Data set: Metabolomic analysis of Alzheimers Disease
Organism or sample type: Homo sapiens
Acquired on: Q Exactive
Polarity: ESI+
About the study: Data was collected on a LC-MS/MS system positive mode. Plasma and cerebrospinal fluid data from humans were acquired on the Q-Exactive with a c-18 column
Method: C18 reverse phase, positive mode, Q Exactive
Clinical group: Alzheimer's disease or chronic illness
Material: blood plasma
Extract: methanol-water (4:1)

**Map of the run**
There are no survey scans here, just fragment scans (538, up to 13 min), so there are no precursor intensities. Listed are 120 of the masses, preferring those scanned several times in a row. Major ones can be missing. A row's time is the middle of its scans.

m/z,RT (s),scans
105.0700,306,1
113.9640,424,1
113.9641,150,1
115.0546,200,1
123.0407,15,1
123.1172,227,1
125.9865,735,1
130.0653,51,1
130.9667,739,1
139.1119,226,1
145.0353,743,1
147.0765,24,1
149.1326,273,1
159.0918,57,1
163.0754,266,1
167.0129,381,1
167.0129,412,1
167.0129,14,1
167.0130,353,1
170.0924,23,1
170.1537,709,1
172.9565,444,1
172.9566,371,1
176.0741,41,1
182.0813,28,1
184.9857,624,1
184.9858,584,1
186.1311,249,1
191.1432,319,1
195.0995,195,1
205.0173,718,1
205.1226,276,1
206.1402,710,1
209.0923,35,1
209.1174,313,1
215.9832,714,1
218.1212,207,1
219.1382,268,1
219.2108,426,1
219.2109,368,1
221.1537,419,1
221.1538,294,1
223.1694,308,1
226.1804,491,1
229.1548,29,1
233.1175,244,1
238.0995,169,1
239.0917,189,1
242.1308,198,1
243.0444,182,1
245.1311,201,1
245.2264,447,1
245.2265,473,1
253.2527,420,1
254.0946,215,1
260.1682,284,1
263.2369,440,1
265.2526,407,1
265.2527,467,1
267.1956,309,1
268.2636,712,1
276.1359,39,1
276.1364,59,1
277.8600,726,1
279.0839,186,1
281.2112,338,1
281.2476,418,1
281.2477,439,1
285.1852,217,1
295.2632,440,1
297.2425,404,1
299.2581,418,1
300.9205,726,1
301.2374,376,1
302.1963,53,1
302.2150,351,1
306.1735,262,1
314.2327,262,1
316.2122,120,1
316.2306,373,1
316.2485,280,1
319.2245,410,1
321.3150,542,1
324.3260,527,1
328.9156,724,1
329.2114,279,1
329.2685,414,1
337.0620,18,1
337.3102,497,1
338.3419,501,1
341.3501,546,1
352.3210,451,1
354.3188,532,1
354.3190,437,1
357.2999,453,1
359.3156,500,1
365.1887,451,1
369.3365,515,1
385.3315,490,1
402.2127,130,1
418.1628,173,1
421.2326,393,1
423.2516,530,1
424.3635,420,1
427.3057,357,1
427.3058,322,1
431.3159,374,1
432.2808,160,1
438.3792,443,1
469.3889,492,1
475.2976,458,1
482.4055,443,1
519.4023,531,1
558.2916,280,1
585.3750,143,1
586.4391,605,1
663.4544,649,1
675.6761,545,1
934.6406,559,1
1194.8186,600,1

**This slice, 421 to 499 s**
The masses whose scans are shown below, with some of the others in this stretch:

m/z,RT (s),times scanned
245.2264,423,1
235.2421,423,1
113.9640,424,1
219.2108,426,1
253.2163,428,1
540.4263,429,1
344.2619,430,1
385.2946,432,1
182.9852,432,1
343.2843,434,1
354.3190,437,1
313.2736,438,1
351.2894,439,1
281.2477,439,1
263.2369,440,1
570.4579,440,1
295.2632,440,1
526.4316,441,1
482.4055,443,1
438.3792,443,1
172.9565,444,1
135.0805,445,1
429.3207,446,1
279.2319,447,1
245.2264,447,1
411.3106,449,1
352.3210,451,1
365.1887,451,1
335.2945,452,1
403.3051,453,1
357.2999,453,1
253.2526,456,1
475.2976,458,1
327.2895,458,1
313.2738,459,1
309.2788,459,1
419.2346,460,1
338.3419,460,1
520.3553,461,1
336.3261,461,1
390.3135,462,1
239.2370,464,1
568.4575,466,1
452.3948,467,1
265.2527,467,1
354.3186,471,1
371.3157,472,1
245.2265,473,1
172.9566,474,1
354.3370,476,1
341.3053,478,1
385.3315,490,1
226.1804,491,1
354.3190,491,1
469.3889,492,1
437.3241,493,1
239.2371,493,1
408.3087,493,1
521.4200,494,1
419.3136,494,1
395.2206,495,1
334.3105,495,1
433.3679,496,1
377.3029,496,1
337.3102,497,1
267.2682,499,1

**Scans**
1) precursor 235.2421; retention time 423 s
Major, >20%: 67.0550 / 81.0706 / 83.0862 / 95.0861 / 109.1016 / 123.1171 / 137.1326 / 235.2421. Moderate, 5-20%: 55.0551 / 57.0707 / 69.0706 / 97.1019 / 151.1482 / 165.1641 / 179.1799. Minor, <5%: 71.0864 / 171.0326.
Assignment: The ion is C17H31+.
Peak formulas, by exact mass:
55.0551 = C4H7+
57.0707 = C4H9+
67.0550 = C5H7+
69.0706 = C5H9+
81.0706 = C6H9+
83.0862 = C6H11+
95.0861 = C7H11+
97.1019 = C7H13+
109.1016 = C8H13+
123.1171 = C9H15+
137.1326 = C10H17+
151.1482 = C11H19+
165.1641 = C12H21+
179.1799 = C13H23+
235.2421 = C17H31+ (precursor)

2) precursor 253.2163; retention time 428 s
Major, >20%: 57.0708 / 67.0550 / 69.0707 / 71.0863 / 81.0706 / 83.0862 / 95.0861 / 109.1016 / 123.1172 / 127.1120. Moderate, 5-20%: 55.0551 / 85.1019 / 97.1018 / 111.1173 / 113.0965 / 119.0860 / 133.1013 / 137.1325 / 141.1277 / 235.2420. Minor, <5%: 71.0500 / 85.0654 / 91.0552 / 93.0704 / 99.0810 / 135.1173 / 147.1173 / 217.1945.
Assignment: The ion is C16H29O2+.
Peak formulas, by exact mass:
55.0551 = C4H7+
57.0708 = C4H9+
67.0550 = C5H7+
69.0707 = C5H9+
71.0500 = C4H7O+
71.0863 = C5H11+
81.0706 = C6H9+
83.0862 = C6H11+
85.1019 = C6H13+
93.0704 = C7H9+
95.0861 = C7H11+
97.1018 = C7H13+
99.0810 = C6H11O+
109.1016 = C8H13+
111.1173 = C8H15+
113.0965 = C7H13O+
119.0860 = C9H11+
123.1172 = C9H15+
127.1120 = C8H15O+
133.1013 = C10H13+
137.1325 = C10H17+
141.1277 = C9H17O+

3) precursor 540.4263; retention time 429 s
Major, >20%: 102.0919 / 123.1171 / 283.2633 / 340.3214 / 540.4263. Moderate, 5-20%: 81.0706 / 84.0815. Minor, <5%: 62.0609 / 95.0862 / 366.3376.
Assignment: Ion C31H58NO6+, likely [M+H]+ of C31H57NO6; structure open.
Candidates for C31H57NO6 [M+H]+, with the chance of each:
CCCCCCCCCCCCCCCC(=O)OCCN1C(C)(C)CC(OC(=O)CCC(=O)O)CC1(C)C (in silico) 23%
none of these 77%
Peak formulas, by exact mass:
81.0706 = C6H9+
84.0815 = C5H10N+
102.0919 = C5H12NO+
123.1171 = C9H15+
340.3214 = C21H42NO2+
540.4263 = C31H58NO6+ (precursor)

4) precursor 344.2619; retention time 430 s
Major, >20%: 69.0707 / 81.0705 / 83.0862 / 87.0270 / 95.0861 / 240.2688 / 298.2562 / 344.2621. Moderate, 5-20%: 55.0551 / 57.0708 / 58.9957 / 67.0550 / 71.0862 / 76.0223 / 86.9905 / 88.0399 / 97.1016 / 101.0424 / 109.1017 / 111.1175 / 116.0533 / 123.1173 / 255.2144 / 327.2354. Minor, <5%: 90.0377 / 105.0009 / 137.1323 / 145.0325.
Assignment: Ion C19H38NO2S+, likely [M+H]+ of C19H37NO2S; structure open.
Candidates for C19H37NO2S [M+H]+, with the chance of each:
CCCCCCCCCCCCCCCC1NC(C(=O)O)CS1 (in silico) 21%
none of these 79%
Peak formulas, by exact mass:
55.0551 = C4H7+
57.0708 = C4H9+
58.9957 = C2H3S+
67.0550 = C5H7+
69.0707 = C5H9+
71.0862 = C5H11+
76.0223 = C2H6NS+
81.0705 = C6H9+
83.0862 = C6H11+
86.9905 = C3H3OS+
87.0270 = C4H7S+
88.0399 = C3H6NO2+
90.0377 = C3H8NS+
95.0861 = C7H11+
97.1016 = C7H13+
101.0424 = C5H9S+
105.0009 = C3H5O2S+
109.1017 = C8H13+
111.1175 = C8H15+
116.0533 = C5H10NS+
123.1173 = C9H15+
137.1323 = C10H17+
145.0325 = C6H9O2S+
240.2688 = C16H34N+
255.2144 = C16H31S+
344.2621 = C19H38NO2S+ (precursor)

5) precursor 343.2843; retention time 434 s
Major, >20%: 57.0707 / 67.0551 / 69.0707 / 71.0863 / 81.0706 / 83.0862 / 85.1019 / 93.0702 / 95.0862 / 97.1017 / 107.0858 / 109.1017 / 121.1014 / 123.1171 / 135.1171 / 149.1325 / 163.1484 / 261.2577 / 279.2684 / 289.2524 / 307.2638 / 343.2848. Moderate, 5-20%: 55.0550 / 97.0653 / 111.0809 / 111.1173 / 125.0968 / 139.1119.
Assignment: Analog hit: 16-hydroxypalmitic acid | O=C(O)CCCCCCCCCCCCCCCO | [M+H]+ | delta +70.0419 | +C4H6O. Likely C20H38O4, observed as [M+H]+. Treat the relationship as a lead only.
Peak formulas, by exact mass:
55.0550 = C4H7+
57.0707 = C4H9+
67.0551 = C5H7+
69.0707 = C5H9+
71.0863 = C5H11+
81.0706 = C6H9+
83.0862 = C6H11+
85.1019 = C6H13+
93.0702 = C7H9+
95.0862 = C7H11+
97.0653 = C6H9O+
97.1017 = C7H13+
107.0858 = C8H11+
109.1017 = C8H13+
111.0809 = C7H11O+
111.1173 = C8H15+
121.1014 = C9H13+
123.1171 = C9H15+
125.0968 = C8H13O+
135.1171 = C10H15+
139.1119 = C9H15O+
149.1325 = C11H17+
163.1484 = C12H19+
307.2638 = C20H35O2+
343.2848 = C20H39O4+ (precursor)

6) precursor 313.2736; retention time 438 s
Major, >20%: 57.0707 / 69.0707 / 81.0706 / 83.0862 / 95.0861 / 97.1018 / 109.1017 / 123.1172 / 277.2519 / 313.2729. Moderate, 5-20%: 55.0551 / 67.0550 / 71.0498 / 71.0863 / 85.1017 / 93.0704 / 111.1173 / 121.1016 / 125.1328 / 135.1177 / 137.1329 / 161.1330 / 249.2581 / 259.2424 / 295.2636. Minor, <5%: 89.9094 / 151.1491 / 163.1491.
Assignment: Ion C19H37O3+, likely [M+H]+ of C19H36O3; structure open. Class: Fatty Acyls.
Peak formulas, by exact mass:
55.0551 = C4H7+
57.0707 = C4H9+
67.0550 = C5H7+
69.0707 = C5H9+
71.0498 = C4H7O+
71.0863 = C5H11+
81.0706 = C6H9+
83.0862 = C6H11+
85.1017 = C6H13+
93.0704 = C7H9+
95.0861 = C7H11+
97.1018 = C7H13+
109.1017 = C8H13+
111.1173 = C8H15+
121.1016 = C9H13+
123.1172 = C9H15+
125.1328 = C9H17+
135.1177 = C10H15+
137.1329 = C10H17+
151.1491 = C11H19+
161.1330 = C12H17+
163.1491 = C12H19+
249.2581 = C18H33+
259.2424 = C19H31+
295.2636 = C19H35O2+
313.2729 = C19H37O3+ (precursor)

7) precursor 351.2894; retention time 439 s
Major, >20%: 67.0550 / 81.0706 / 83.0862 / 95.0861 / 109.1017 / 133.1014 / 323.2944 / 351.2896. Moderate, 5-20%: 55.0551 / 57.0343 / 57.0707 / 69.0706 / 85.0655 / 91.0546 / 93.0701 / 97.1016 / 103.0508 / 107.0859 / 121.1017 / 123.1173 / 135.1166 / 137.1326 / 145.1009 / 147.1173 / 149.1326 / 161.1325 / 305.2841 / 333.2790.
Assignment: The ion is C22H39O3+.
Peak formulas, by exact mass:
55.0551 = C4H7+
57.0343 = C3H5O+
57.0707 = C4H9+
67.0550 = C5H7+
69.0706 = C5H9+
81.0706 = C6H9+
83.0862 = C6H11+
85.0655 = C5H9O+
91.0546 = C7H7+
93.0701 = C7H9+
95.0861 = C7H11+
97.1016 = C7H13+
107.0859 = C8H11+
109.1017 = C8H13+
121.1017 = C9H13+
123.1173 = C9H15+
133.1014 = C10H13+
135.1166 = C10H15+
137.1326 = C10H17+
145.1009 = C11H13+
147.1173 = C11H15+
149.1326 = C11H17+
161.1325 = C12H17+
351.2896 = C22H39O3+ (precursor)

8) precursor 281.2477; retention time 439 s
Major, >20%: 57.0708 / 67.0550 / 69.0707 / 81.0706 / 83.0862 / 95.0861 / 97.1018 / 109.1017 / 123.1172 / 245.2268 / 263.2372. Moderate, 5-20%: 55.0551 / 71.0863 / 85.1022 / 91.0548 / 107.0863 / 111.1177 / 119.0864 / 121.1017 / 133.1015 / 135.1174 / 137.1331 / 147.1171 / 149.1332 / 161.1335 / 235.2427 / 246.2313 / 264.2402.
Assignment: Tentatively the lipid FA 18:1;O (C18H34O3, [M+H-H2O]+).
Peak formulas, by exact mass:
55.0551 = C4H7+
57.0708 = C4H9+
67.0550 = C5H7+
69.0707 = C5H9+
71.0863 = C5H11+
81.0706 = C6H9+
83.0862 = C6H11+
85.1022 = C6H13+
91.0548 = C7H7+
95.0861 = C7H11+
97.1018 = C7H13+
107.0863 = C8H11+
109.1017 = C8H13+
111.1177 = C8H15+
119.0864 = C9H11+
121.1017 = C9H13+
123.1172 = C9H15+
133.1015 = C10H13+
135.1174 = C10H15+
137.1331 = C10H17+
147.1171 = C11H15+
149.1332 = C11H17+
235.2427 = C17H31+
245.2268 = C18H29+
263.2372 = C18H31O+

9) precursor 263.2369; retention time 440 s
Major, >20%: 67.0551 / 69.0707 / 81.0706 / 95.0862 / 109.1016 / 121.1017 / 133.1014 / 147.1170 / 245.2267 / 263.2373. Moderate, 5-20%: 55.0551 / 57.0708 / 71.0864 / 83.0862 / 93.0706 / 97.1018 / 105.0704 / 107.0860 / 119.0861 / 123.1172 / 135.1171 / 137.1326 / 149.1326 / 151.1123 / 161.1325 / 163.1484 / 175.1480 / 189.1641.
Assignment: Elutes with scan 8, and together they fit one molecule, C18H34O3, as [M+H-H2O]+ there and [M+H-2H2O]+ here. That would make the ion C18H31O+.
Peak formulas, by exact mass:
55.0551 = C4H7+
57.0708 = C4H9+
67.0551 = C5H7+
69.0707 = C5H9+
71.0864 = C5H11+
81.0706 = C6H9+
83.0862 = C6H11+
93.0706 = C7H9+
95.0862 = C7H11+
97.1018 = C7H13+
105.0704 = C8H9+
107.0860 = C8H11+
109.1016 = C8H13+
119.0861 = C9H11+
121.1017 = C9H13+
123.1172 = C9H15+
133.1014 = C10H13+
135.1171 = C10H15+
137.1326 = C10H17+
147.1170 = C11H15+
149.1326 = C11H17+
151.1123 = C10H15O+
161.1325 = C12H17+
163.1484 = C12H19+
175.1480 = C13H19+
189.1641 = C14H21+
245.2267 = C18H29+
263.2373 = C18H31O+ (precursor)

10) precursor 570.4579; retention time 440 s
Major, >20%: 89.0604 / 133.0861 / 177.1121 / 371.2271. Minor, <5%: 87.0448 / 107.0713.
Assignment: Ion C29H64NO9+, likely [M+NH4]+ of C29H60O9; structure open.
Candidates for C29H60O9 [M+NH4]+, with the chance of each:
CCCCCCCCCCCC(C)OCCOCCOCCOCCOCCOCCOCCOCCO 26%
CCCCCCCCCCCCCOCCOCCOCCOCCOCCOCCOCCOCCO 14%
CCCCCCCCCCC(CC)OCCOCCOCCOCCOCCOCCOCCOCCO (in silico) 4%
CCCCCCC(CCCCCC)OCCOCCOCCOCCOCCOCCOCCOCCO (in silico) 3%
none of these 53%
Peak formulas, by exact mass:
87.0448 = C4H7O2+
89.0604 = C4H9O2+
107.0713 = C4H11O3+
133.0861 = C6H13O3+
177.1121 = C8H17O4+

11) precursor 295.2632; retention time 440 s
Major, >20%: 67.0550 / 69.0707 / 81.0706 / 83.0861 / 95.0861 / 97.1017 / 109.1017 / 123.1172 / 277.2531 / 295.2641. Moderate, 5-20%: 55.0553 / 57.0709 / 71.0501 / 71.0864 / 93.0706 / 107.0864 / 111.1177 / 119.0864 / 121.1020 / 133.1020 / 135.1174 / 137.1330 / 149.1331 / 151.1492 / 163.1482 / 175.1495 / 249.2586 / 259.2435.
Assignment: Appears at about the same time as scan 6, and together they fit one molecule, C19H36O3, as [M+H]+ there and [M+H-H2O]+ here. So this ion is probably C19H35O2+.
Peak formulas, by exact mass:
55.0553 = C4H7+
57.0709 = C4H9+
67.0550 = C5H7+
69.0707 = C5H9+
71.0501 = C4H7O+
71.0864 = C5H11+
81.0706 = C6H9+
83.0861 = C6H11+
93.0706 = C7H9+
95.0861 = C7H11+
97.1017 = C7H13+
107.0864 = C8H11+
109.1017 = C8H13+
111.1177 = C8H15+
119.0864 = C9H11+
121.1020 = C9H13+
123.1172 = C9H15+
133.1020 = C10H13+
135.1174 = C10H15+
137.1330 = C10H17+
149.1331 = C11H17+
151.1492 = C11H19+
163.1482 = C12H19+
249.2586 = C18H33+
259.2435 = C19H31+
277.2531 = C19H33O+
295.2641 = C19H35O2+ (precursor)

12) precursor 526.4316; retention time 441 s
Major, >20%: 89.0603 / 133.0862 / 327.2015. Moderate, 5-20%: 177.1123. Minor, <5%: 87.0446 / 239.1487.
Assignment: Ion C27H60NO8+, likely [M+NH4]+ of C27H56O8; structure open. Class: Organooxygen compounds.
Candidates for C27H56O8 [M+NH4]+, with the chance of each:
CCCCCCCCCCCCCOCCOCCOCCOCCOCCOCCOCCO 19%
CCCCCCCCCCCC(C)OCCOCCOCCOCCOCCOCCOCCO (in silico) 10%
none of these 71%

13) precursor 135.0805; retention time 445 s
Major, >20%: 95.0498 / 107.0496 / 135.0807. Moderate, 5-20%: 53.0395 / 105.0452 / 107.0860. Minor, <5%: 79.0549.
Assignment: The ion is C9H11O+.
Peak formulas, by exact mass:
53.0395 = C4H5+
95.0498 = C6H7O+
107.0496 = C7H7O+
107.0860 = C8H11+
135.0807 = C9H11O+ (precursor)

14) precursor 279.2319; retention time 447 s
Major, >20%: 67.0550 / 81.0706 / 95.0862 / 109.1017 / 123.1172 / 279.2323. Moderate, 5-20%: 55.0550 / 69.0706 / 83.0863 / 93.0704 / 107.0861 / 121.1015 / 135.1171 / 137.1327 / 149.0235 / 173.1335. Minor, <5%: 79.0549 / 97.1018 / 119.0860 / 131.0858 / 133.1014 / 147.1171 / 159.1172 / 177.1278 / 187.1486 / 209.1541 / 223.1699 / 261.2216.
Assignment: The ion is C18H31O2+.
Peak formulas, by exact mass:
55.0550 = C4H7+
67.0550 = C5H7+
69.0706 = C5H9+
79.0549 = C6H7+
81.0706 = C6H9+
83.0863 = C6H11+
93.0704 = C7H9+
95.0862 = C7H11+
97.1018 = C7H13+
107.0861 = C8H11+
109.1017 = C8H13+
121.1015 = C9H13+
123.1172 = C9H15+
133.1014 = C10H13+
135.1171 = C10H15+
137.1327 = C10H17+
279.2323 = C18H31O2+ (precursor)

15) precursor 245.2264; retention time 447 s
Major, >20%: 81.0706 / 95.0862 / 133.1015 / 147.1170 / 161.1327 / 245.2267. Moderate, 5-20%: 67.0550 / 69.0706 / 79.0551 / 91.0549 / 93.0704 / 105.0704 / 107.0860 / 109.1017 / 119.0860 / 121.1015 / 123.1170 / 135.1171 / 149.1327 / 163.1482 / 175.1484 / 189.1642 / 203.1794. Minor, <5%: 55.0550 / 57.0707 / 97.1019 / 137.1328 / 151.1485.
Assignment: The ion is C18H29+.
Peak formulas, by exact mass:
55.0550 = C4H7+
57.0707 = C4H9+
67.0550 = C5H7+
69.0706 = C5H9+
79.0551 = C6H7+
81.0706 = C6H9+
91.0549 = C7H7+
93.0704 = C7H9+
95.0862 = C7H11+
97.1019 = C7H13+
105.0704 = C8H9+
107.0860 = C8H11+
109.1017 = C8H13+
119.0860 = C9H11+
121.1015 = C9H13+
123.1170 = C9H15+
133.1015 = C10H13+
135.1171 = C10H15+
137.1328 = C10H17+
147.1170 = C11H15+
149.1327 = C11H17+
151.1485 = C11H19+
161.1327 = C12H17+
163.1482 = C12H19+
175.1484 = C13H19+
189.1642 = C14H21+
203.1794 = C15H23+
245.2267 = C18H29+ (precursor)

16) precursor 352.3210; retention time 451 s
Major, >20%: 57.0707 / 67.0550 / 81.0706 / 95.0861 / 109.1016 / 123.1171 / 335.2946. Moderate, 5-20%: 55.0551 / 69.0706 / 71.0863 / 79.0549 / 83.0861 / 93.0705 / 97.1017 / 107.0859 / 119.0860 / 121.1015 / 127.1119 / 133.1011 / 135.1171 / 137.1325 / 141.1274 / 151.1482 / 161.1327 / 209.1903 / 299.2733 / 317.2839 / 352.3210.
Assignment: Tentatively the lipid FA 22:3 (C22H38O2, [M+NH4]+).
Peak formulas, by exact mass:
55.0551 = C4H7+
57.0707 = C4H9+
67.0550 = C5H7+
69.0706 = C5H9+
71.0863 = C5H11+
79.0549 = C6H7+
81.0706 = C6H9+
83.0861 = C6H11+
93.0705 = C7H9+
95.0861 = C7H11+
97.1017 = C7H13+
107.0859 = C8H11+
109.1016 = C8H13+
119.0860 = C9H11+
121.1015 = C9H13+
123.1171 = C9H15+
127.1119 = C8H15O+
133.1011 = C10H13+
135.1171 = C10H15+
137.1325 = C10H17+
141.1274 = C9H17O+
151.1482 = C11H19+
161.1327 = C12H17+
209.1903 = C14H25O+
352.3210 = C22H42NO2+ (precursor)

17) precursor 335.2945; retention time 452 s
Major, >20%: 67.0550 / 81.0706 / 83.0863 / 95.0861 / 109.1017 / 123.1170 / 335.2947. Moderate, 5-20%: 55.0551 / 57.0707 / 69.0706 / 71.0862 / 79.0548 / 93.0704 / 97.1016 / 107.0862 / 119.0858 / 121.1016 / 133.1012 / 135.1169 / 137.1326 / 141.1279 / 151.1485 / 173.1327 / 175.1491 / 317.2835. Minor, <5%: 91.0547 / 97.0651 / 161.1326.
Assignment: Elutes with scan 16, and together they fit one molecule, C22H38O2, as [M+NH4]+ there and [M+H]+ here. That would make the ion C22H39O2+.
Peak formulas, by exact mass:
55.0551 = C4H7+
57.0707 = C4H9+
67.0550 = C5H7+
69.0706 = C5H9+
71.0862 = C5H11+
79.0548 = C6H7+
81.0706 = C6H9+
83.0863 = C6H11+
93.0704 = C7H9+
95.0861 = C7H11+
97.1016 = C7H13+
107.0862 = C8H11+
109.1017 = C8H13+
119.0858 = C9H11+
121.1016 = C9H13+
123.1170 = C9H15+
133.1012 = C10H13+
135.1169 = C10H15+
137.1326 = C10H17+
141.1279 = C9H17O+
151.1485 = C11H19+
173.1327 = C13H17+
175.1491 = C13H19+
335.2947 = C22H39O2+ (precursor)

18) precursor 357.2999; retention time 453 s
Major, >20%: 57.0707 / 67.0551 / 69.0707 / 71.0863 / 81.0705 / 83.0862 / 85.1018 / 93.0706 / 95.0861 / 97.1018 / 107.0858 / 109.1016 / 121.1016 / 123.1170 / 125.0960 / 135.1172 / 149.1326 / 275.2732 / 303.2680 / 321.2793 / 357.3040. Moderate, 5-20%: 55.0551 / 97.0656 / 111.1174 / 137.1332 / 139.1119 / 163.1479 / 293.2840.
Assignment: [M+H]+ of MG 18:1, C21H40O4.
Peak formulas, by exact mass:
55.0551 = C4H7+
57.0707 = C4H9+
67.0551 = C5H7+
69.0707 = C5H9+
71.0863 = C5H11+
81.0705 = C6H9+
83.0862 = C6H11+
85.1018 = C6H13+
93.0706 = C7H9+
95.0861 = C7H11+
97.0656 = C6H9O+
97.1018 = C7H13+
107.0858 = C8H11+
109.1016 = C8H13+
111.1174 = C8H15+
121.1016 = C9H13+
123.1170 = C9H15+
125.0960 = C8H13O+
135.1172 = C10H15+
137.1332 = C10H17+
139.1119 = C9H15O+
149.1326 = C11H17+
163.1479 = C12H19+
321.2793 = C21H37O2+
357.3040 = C21H41O4+ (precursor)

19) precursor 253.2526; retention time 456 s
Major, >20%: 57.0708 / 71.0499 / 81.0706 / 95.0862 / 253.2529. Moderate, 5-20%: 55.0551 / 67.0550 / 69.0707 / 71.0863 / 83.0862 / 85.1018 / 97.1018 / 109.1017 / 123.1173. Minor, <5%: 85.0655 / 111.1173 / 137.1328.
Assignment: The ion is C17H33O+.
Peak formulas, by exact mass:
55.0551 = C4H7+
57.0708 = C4H9+
67.0550 = C5H7+
69.0707 = C5H9+
71.0499 = C4H7O+
71.0863 = C5H11+
81.0706 = C6H9+
83.0862 = C6H11+
85.0655 = C5H9O+
85.1018 = C6H13+
95.0862 = C7H11+
97.1018 = C7H13+
109.1017 = C8H13+
111.1173 = C8H15+
123.1173 = C9H15+
137.1328 = C10H17+
253.2529 = C17H33O+ (precursor)

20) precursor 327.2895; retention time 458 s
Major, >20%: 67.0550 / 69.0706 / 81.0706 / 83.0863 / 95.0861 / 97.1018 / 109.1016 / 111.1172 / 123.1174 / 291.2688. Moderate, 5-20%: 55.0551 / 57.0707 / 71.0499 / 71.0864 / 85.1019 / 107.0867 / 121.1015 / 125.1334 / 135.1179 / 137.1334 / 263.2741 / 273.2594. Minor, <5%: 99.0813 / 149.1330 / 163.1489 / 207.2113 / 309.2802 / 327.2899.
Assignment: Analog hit: MG 18:1 | [M+H-H2O]+ | delta -12.0000 | -C. Ion formula C20H39O3+. The formula is firmer than the structure.
Peak formulas, by exact mass:
55.0551 = C4H7+
57.0707 = C4H9+
67.0550 = C5H7+
69.0706 = C5H9+
71.0499 = C4H7O+
71.0864 = C5H11+
81.0706 = C6H9+
83.0863 = C6H11+
85.1019 = C6H13+
95.0861 = C7H11+
97.1018 = C7H13+
99.0813 = C6H11O+
107.0867 = C8H11+
109.1016 = C8H13+
111.1172 = C8H15+
121.1015 = C9H13+
123.1174 = C9H15+
125.1334 = C9H17+
135.1179 = C10H15+
137.1334 = C10H17+
149.1330 = C11H17+
163.1489 = C12H19+
309.2802 = C20H37O2+
327.2899 = C20H39O3+ (precursor)

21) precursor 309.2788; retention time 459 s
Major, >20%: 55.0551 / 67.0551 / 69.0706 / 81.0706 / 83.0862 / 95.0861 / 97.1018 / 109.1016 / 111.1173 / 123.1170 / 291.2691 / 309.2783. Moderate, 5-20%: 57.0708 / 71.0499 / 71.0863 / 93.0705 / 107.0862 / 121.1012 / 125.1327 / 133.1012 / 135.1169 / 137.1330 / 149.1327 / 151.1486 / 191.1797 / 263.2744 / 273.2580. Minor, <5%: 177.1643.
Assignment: The ion is C20H37O2+. Class: Fatty Acyls.
Peak formulas, by exact mass:
55.0551 = C4H7+
57.0708 = C4H9+
67.0551 = C5H7+
69.0706 = C5H9+
71.0499 = C4H7O+
71.0863 = C5H11+
81.0706 = C6H9+
83.0862 = C6H11+
93.0705 = C7H9+
95.0861 = C7H11+
97.1018 = C7H13+
107.0862 = C8H11+
109.1016 = C8H13+
111.1173 = C8H15+
121.1012 = C9H13+
123.1170 = C9H15+
125.1327 = C9H17+
133.1012 = C10H13+
135.1169 = C10H15+
137.1330 = C10H17+
149.1327 = C11H17+
151.1486 = C11H19+
177.1643 = C13H21+
191.1797 = C14H23+
263.2744 = C19H35+
273.2580 = C20H33+
291.2691 = C20H35O+
309.2783 = C20H37O2+ (precursor)

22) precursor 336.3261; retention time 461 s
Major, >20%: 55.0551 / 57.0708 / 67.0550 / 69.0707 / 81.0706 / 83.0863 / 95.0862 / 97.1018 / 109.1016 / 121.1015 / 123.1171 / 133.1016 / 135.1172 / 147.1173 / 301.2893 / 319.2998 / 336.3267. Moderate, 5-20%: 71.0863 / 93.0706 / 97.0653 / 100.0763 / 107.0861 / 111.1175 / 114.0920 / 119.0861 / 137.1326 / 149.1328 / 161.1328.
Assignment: Ion C22H42NO+, likely [M+H]+ of C22H41NO; structure open.
Peak formulas, by exact mass:
55.0551 = C4H7+
57.0708 = C4H9+
67.0550 = C5H7+
69.0707 = C5H9+
71.0863 = C5H11+
81.0706 = C6H9+
83.0863 = C6H11+
93.0706 = C7H9+
95.0862 = C7H11+
97.0653 = C6H9O+
97.1018 = C7H13+
100.0763 = C5H10NO+
107.0861 = C8H11+
109.1016 = C8H13+
111.1175 = C8H15+
114.0920 = C6H12NO+
119.0861 = C9H11+
121.1015 = C9H13+
123.1171 = C9H15+
133.1016 = C10H13+
135.1172 = C10H15+
137.1326 = C10H17+
147.1173 = C11H15+
149.1328 = C11H17+
161.1328 = C12H17+
301.2893 = C22H37+
336.3267 = C22H42NO+ (precursor)

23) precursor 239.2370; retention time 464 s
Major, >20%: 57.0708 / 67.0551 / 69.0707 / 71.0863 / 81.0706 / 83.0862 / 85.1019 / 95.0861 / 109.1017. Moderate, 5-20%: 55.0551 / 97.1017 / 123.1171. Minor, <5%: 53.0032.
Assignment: The ion is C16H31O+.
Peak formulas, by exact mass:
55.0551 = C4H7+
57.0708 = C4H9+
67.0551 = C5H7+
69.0707 = C5H9+
71.0863 = C5H11+
81.0706 = C6H9+
83.0862 = C6H11+
85.1019 = C6H13+
95.0861 = C7H11+
97.1017 = C7H13+
109.1017 = C8H13+
123.1171 = C9H15+

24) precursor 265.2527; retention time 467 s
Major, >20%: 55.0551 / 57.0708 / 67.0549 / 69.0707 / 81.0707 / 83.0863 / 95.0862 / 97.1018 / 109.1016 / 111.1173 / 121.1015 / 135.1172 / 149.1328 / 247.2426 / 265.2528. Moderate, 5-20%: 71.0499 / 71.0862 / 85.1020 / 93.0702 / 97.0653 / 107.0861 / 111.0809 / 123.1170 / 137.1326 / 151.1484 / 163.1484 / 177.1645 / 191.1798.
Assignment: The ion is C18H33O+. Class: Fatty Acyls.
Peak formulas, by exact mass:
55.0551 = C4H7+
57.0708 = C4H9+
67.0549 = C5H7+
69.0707 = C5H9+
71.0499 = C4H7O+
71.0862 = C5H11+
81.0707 = C6H9+
83.0863 = C6H11+
85.1020 = C6H13+
93.0702 = C7H9+
95.0862 = C7H11+
97.0653 = C6H9O+
97.1018 = C7H13+
107.0861 = C8H11+
109.1016 = C8H13+
111.0809 = C7H11O+
111.1173 = C8H15+
121.1015 = C9H13+
123.1170 = C9H15+
135.1172 = C10H15+
137.1326 = C10H17+
149.1328 = C11H17+
151.1484 = C11H19+
163.1484 = C12H19+
177.1645 = C13H21+
191.1798 = C14H23+
247.2426 = C18H31+
265.2528 = C18H33O+ (precursor)

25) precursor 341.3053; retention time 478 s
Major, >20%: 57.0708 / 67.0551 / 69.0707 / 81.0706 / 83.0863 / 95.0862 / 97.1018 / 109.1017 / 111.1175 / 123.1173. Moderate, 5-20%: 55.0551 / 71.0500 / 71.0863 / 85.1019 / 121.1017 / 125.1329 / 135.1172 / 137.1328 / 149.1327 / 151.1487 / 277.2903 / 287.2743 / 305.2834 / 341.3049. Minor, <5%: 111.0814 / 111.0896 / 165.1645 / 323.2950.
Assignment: The ion is C21H41O3+.
Candidates for C21H40O3 [M+H]+, with the chance of each:
(2-heptadec-8-enyl-1,3-dioxolan-4-yl)methanol, CCCCCCCCC=CCCCCCCCC1OCC(CO)O1 14%
none of these 86%
Peak formulas, by exact mass:
55.0551 = C4H7+
57.0708 = C4H9+
67.0551 = C5H7+
69.0707 = C5H9+
71.0500 = C4H7O+
71.0863 = C5H11+
81.0706 = C6H9+
83.0863 = C6H11+
85.1019 = C6H13+
95.0862 = C7H11+
97.1018 = C7H13+
109.1017 = C8H13+
111.0814 = C7H11O+
111.1175 = C8H15+
121.1017 = C9H13+
123.1173 = C9H15+
125.1329 = C9H17+
135.1172 = C10H15+
137.1328 = C10H17+
149.1327 = C11H17+
151.1487 = C11H19+
165.1645 = C12H21+
277.2903 = C20H37+
287.2743 = C21H35+
323.2950 = C21H39O2+
341.3049 = C21H41O3+ (precursor)

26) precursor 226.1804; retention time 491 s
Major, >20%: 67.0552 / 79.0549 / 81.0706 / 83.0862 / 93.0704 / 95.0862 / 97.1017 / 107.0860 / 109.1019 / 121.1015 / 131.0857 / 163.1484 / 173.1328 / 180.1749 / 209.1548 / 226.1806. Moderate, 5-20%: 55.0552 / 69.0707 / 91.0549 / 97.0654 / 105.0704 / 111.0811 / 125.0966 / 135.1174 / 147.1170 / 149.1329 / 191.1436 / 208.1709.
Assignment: Level 3: related to the [M+H-H2O]+ ion of Brassylic acid, O=C(O)CCCCCCCCCCCC(=O)O, with +HN -O (-0.9840 Da). Ion formula C13H24NO2+. Most simply O replaced by NH (such as acid to amide), position undetermined. The formula is firmer than the structure.
Peak formulas, by exact mass:
79.0549 = C6H7+
81.0706 = C6H9+
83.0862 = C6H11+
91.0549 = C7H7+
93.0704 = C7H9+
95.0862 = C7H11+
97.0654 = C6H9O+
97.1017 = C7H13+
105.0704 = C8H9+
107.0860 = C8H11+
109.1019 = C8H13+
111.0811 = C7H11O+
121.1015 = C9H13+
125.0966 = C8H13O+
131.0857 = C10H11+
135.1174 = C10H15+
147.1170 = C11H15+
149.1329 = C11H17+
163.1484 = C12H19+
173.1328 = C13H17+
180.1749 = C12H22N+
191.1436 = C13H19O+
208.1709 = C13H22NO+
209.1548 = C13H21O2+
226.1806 = C13H24NO2+ (precursor)

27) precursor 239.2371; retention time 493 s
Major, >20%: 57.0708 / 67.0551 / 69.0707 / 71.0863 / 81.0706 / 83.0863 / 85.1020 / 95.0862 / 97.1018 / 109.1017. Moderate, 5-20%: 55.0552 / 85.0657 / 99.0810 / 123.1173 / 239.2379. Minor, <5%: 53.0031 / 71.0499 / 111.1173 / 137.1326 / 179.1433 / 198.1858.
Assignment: The ion is C16H31O+.
Peak formulas, by exact mass:
55.0552 = C4H7+
57.0708 = C4H9+
67.0551 = C5H7+
69.0707 = C5H9+
71.0863 = C5H11+
81.0706 = C6H9+
83.0863 = C6H11+
85.0657 = C5H9O+
85.1020 = C6H13+
95.0862 = C7H11+
97.1018 = C7H13+
99.0810 = C6H11O+
109.1017 = C8H13+
123.1173 = C9H15+
137.1326 = C10H17+
239.2379 = C16H31O+ (precursor)

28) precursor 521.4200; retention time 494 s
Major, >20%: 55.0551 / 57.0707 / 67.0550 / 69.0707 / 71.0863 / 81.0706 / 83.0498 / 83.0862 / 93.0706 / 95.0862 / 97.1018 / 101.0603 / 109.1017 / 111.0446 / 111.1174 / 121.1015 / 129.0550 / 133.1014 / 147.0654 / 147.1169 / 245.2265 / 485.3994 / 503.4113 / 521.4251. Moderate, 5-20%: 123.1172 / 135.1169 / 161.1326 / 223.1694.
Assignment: Ion C32H57O5+, likely [M+H]+ of C32H56O5; structure open.
Peak formulas, by exact mass:
55.0551 = C4H7+
57.0707 = C4H9+
67.0550 = C5H7+
69.0707 = C5H9+
71.0863 = C5H11+
81.0706 = C6H9+
83.0498 = C5H7O+
83.0862 = C6H11+
93.0706 = C7H9+
95.0862 = C7H11+
97.1018 = C7H13+
101.0603 = C5H9O2+
109.1017 = C8H13+
111.0446 = C6H7O2+
111.1174 = C8H15+
121.1015 = C9H13+
123.1172 = C9H15+
129.0550 = C6H9O3+
133.1014 = C10H13+
135.1169 = C10H15+
147.0654 = C6H11O4+
147.1169 = C11H15+
161.1326 = C12H17+
223.1694 = C14H23O2+
245.2265 = C18H29+
485.3994 = C32H53O3+
503.4113 = C32H55O4+
521.4251 = C32H57O5+ (precursor)

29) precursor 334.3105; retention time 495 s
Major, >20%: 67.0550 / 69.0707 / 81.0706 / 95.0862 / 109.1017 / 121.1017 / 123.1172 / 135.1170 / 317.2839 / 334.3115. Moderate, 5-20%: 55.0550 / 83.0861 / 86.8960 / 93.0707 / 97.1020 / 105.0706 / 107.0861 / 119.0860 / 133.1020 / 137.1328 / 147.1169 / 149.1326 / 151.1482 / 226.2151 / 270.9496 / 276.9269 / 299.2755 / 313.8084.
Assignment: The ion is C22H40NO+.
Peak formulas, by exact mass:
55.0550 = C4H7+
67.0550 = C5H7+
69.0707 = C5H9+
81.0706 = C6H9+
83.0861 = C6H11+
93.0707 = C7H9+
95.0862 = C7H11+
97.1020 = C7H13+
105.0706 = C8H9+
107.0861 = C8H11+
109.1017 = C8H13+
119.0860 = C9H11+
121.1017 = C9H13+
123.1172 = C9H15+
133.1020 = C10H13+
135.1170 = C10H15+
137.1328 = C10H17+
147.1169 = C11H15+
149.1326 = C11H17+
151.1482 = C11H19+
299.2755 = C22H35+
334.3115 = C22H40NO+ (precursor)

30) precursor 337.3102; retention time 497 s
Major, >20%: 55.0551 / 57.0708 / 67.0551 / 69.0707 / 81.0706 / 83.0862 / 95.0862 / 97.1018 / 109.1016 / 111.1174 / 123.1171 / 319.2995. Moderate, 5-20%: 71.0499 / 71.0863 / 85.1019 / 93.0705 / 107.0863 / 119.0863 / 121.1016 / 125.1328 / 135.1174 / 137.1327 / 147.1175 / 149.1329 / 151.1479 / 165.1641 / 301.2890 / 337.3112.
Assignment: The ion is C22H41O2+. Class: Fatty Acyls.
Peak formulas, by exact mass:
55.0551 = C4H7+
57.0708 = C4H9+
67.0551 = C5H7+
69.0707 = C5H9+
71.0499 = C4H7O+
71.0863 = C5H11+
81.0706 = C6H9+
83.0862 = C6H11+
85.1019 = C6H13+
93.0705 = C7H9+
95.0862 = C7H11+
97.1018 = C7H13+
107.0863 = C8H11+
109.1016 = C8H13+
111.1174 = C8H15+
119.0863 = C9H11+
121.1016 = C9H13+
123.1171 = C9H15+
125.1328 = C9H17+
135.1174 = C10H15+
137.1327 = C10H17+
147.1175 = C11H15+
149.1329 = C11H17+
151.1479 = C11H19+
165.1641 = C12H21+
337.3112 = C22H41O2+ (precursor)

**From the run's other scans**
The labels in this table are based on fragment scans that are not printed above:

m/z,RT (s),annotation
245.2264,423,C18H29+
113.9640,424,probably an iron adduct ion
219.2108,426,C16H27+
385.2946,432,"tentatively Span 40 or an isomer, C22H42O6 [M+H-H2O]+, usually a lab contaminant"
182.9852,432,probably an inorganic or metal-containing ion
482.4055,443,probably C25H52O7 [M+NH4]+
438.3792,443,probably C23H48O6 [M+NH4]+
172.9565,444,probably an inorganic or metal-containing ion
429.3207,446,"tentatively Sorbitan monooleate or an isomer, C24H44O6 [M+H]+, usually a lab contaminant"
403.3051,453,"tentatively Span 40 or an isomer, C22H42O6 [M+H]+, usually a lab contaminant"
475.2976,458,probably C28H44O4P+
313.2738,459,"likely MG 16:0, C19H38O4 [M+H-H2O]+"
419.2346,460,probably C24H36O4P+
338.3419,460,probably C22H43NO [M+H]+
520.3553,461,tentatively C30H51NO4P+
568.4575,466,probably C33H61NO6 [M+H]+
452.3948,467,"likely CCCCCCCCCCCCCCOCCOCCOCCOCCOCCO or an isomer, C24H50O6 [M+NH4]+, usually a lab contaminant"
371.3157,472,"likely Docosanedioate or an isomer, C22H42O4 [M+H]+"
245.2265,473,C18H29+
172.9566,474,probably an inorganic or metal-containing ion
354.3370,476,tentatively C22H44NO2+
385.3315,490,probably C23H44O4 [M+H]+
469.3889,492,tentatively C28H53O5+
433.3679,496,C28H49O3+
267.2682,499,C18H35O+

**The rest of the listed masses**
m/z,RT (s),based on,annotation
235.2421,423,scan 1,C17H31+
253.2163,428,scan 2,C16H29O2+
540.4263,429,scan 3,probably C31H57NO6 [M+H]+
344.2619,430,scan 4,probably C19H37NO2S [M+H]+
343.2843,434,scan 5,probably C20H38O4 [M+H]+
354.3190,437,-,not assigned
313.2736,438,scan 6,probably C19H36O3 [M+H]+
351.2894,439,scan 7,C22H39O3+
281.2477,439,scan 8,"tentatively FA 18:1;O, C18H34O3 [M+H-H2O]+"
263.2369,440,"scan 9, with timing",probably [M+H-2H2O]+ of the molecule that gives 281.2477 (tentatively FA 18:1;O)
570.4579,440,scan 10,probably C29H60O9 [M+NH4]+
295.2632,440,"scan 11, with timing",probably [M+H-H2O]+ of the molecule that gives 313.2736 (C19H36O3)
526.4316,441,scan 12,probably C27H56O8 [M+NH4]+
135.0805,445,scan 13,C9H11O+
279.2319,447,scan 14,C18H31O2+
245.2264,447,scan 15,C18H29+
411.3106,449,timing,"probably [M+H-H2O]+ of the molecule that gives 429.3207 (tentatively Sorbitan monooleate or an isomer), usually a lab contaminant"
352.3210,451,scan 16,"tentatively FA 22:3, C22H38O2 [M+NH4]+"
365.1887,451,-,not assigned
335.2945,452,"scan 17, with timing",probably [M+H]+ of the molecule that gives 352.3210 (tentatively FA 22:3)
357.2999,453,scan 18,"MG 18:1, C21H40O4 [M+H]+"
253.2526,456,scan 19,C17H33O+
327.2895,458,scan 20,C20H39O3+
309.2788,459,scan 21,C20H37O2+
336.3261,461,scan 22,probably C22H41NO [M+H]+
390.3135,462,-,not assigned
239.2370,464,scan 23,C16H31O+
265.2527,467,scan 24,C18H33O+
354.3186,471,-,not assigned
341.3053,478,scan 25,C21H41O3+
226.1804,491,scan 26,C13H24NO2+
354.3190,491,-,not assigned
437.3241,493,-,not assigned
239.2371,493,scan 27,C16H31O+
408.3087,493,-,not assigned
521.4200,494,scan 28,probably C32H56O5 [M+H]+
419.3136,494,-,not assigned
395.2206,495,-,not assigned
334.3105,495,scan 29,C22H40NO+
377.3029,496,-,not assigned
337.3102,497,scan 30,C22H41O2+

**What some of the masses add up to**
- At 438 s, 2 masses probably come from one molecule, C19H36O3: 313.2736 [M+H]+ and 295.2632 [M+H-H2O]+.
- At 439 s, 2 masses probably come from one molecule, tentatively FA 18:1;O (C18H34O3): 281.2477 [M+H-H2O]+ and 263.2369 [M+H-2H2O]+.
- At 446 s, 2 masses probably come from one molecule, tentatively Sorbitan monooleate or an isomer (C24H44O6), usually a lab contaminant: 429.3207 [M+H]+ and 411.3106 [M+H-H2O]+.
- At 451 s, 2 masses probably come from one molecule, tentatively FA 22:3 (C22H38O2): 352.3210 [M+NH4]+ and 335.2945 [M+H]+.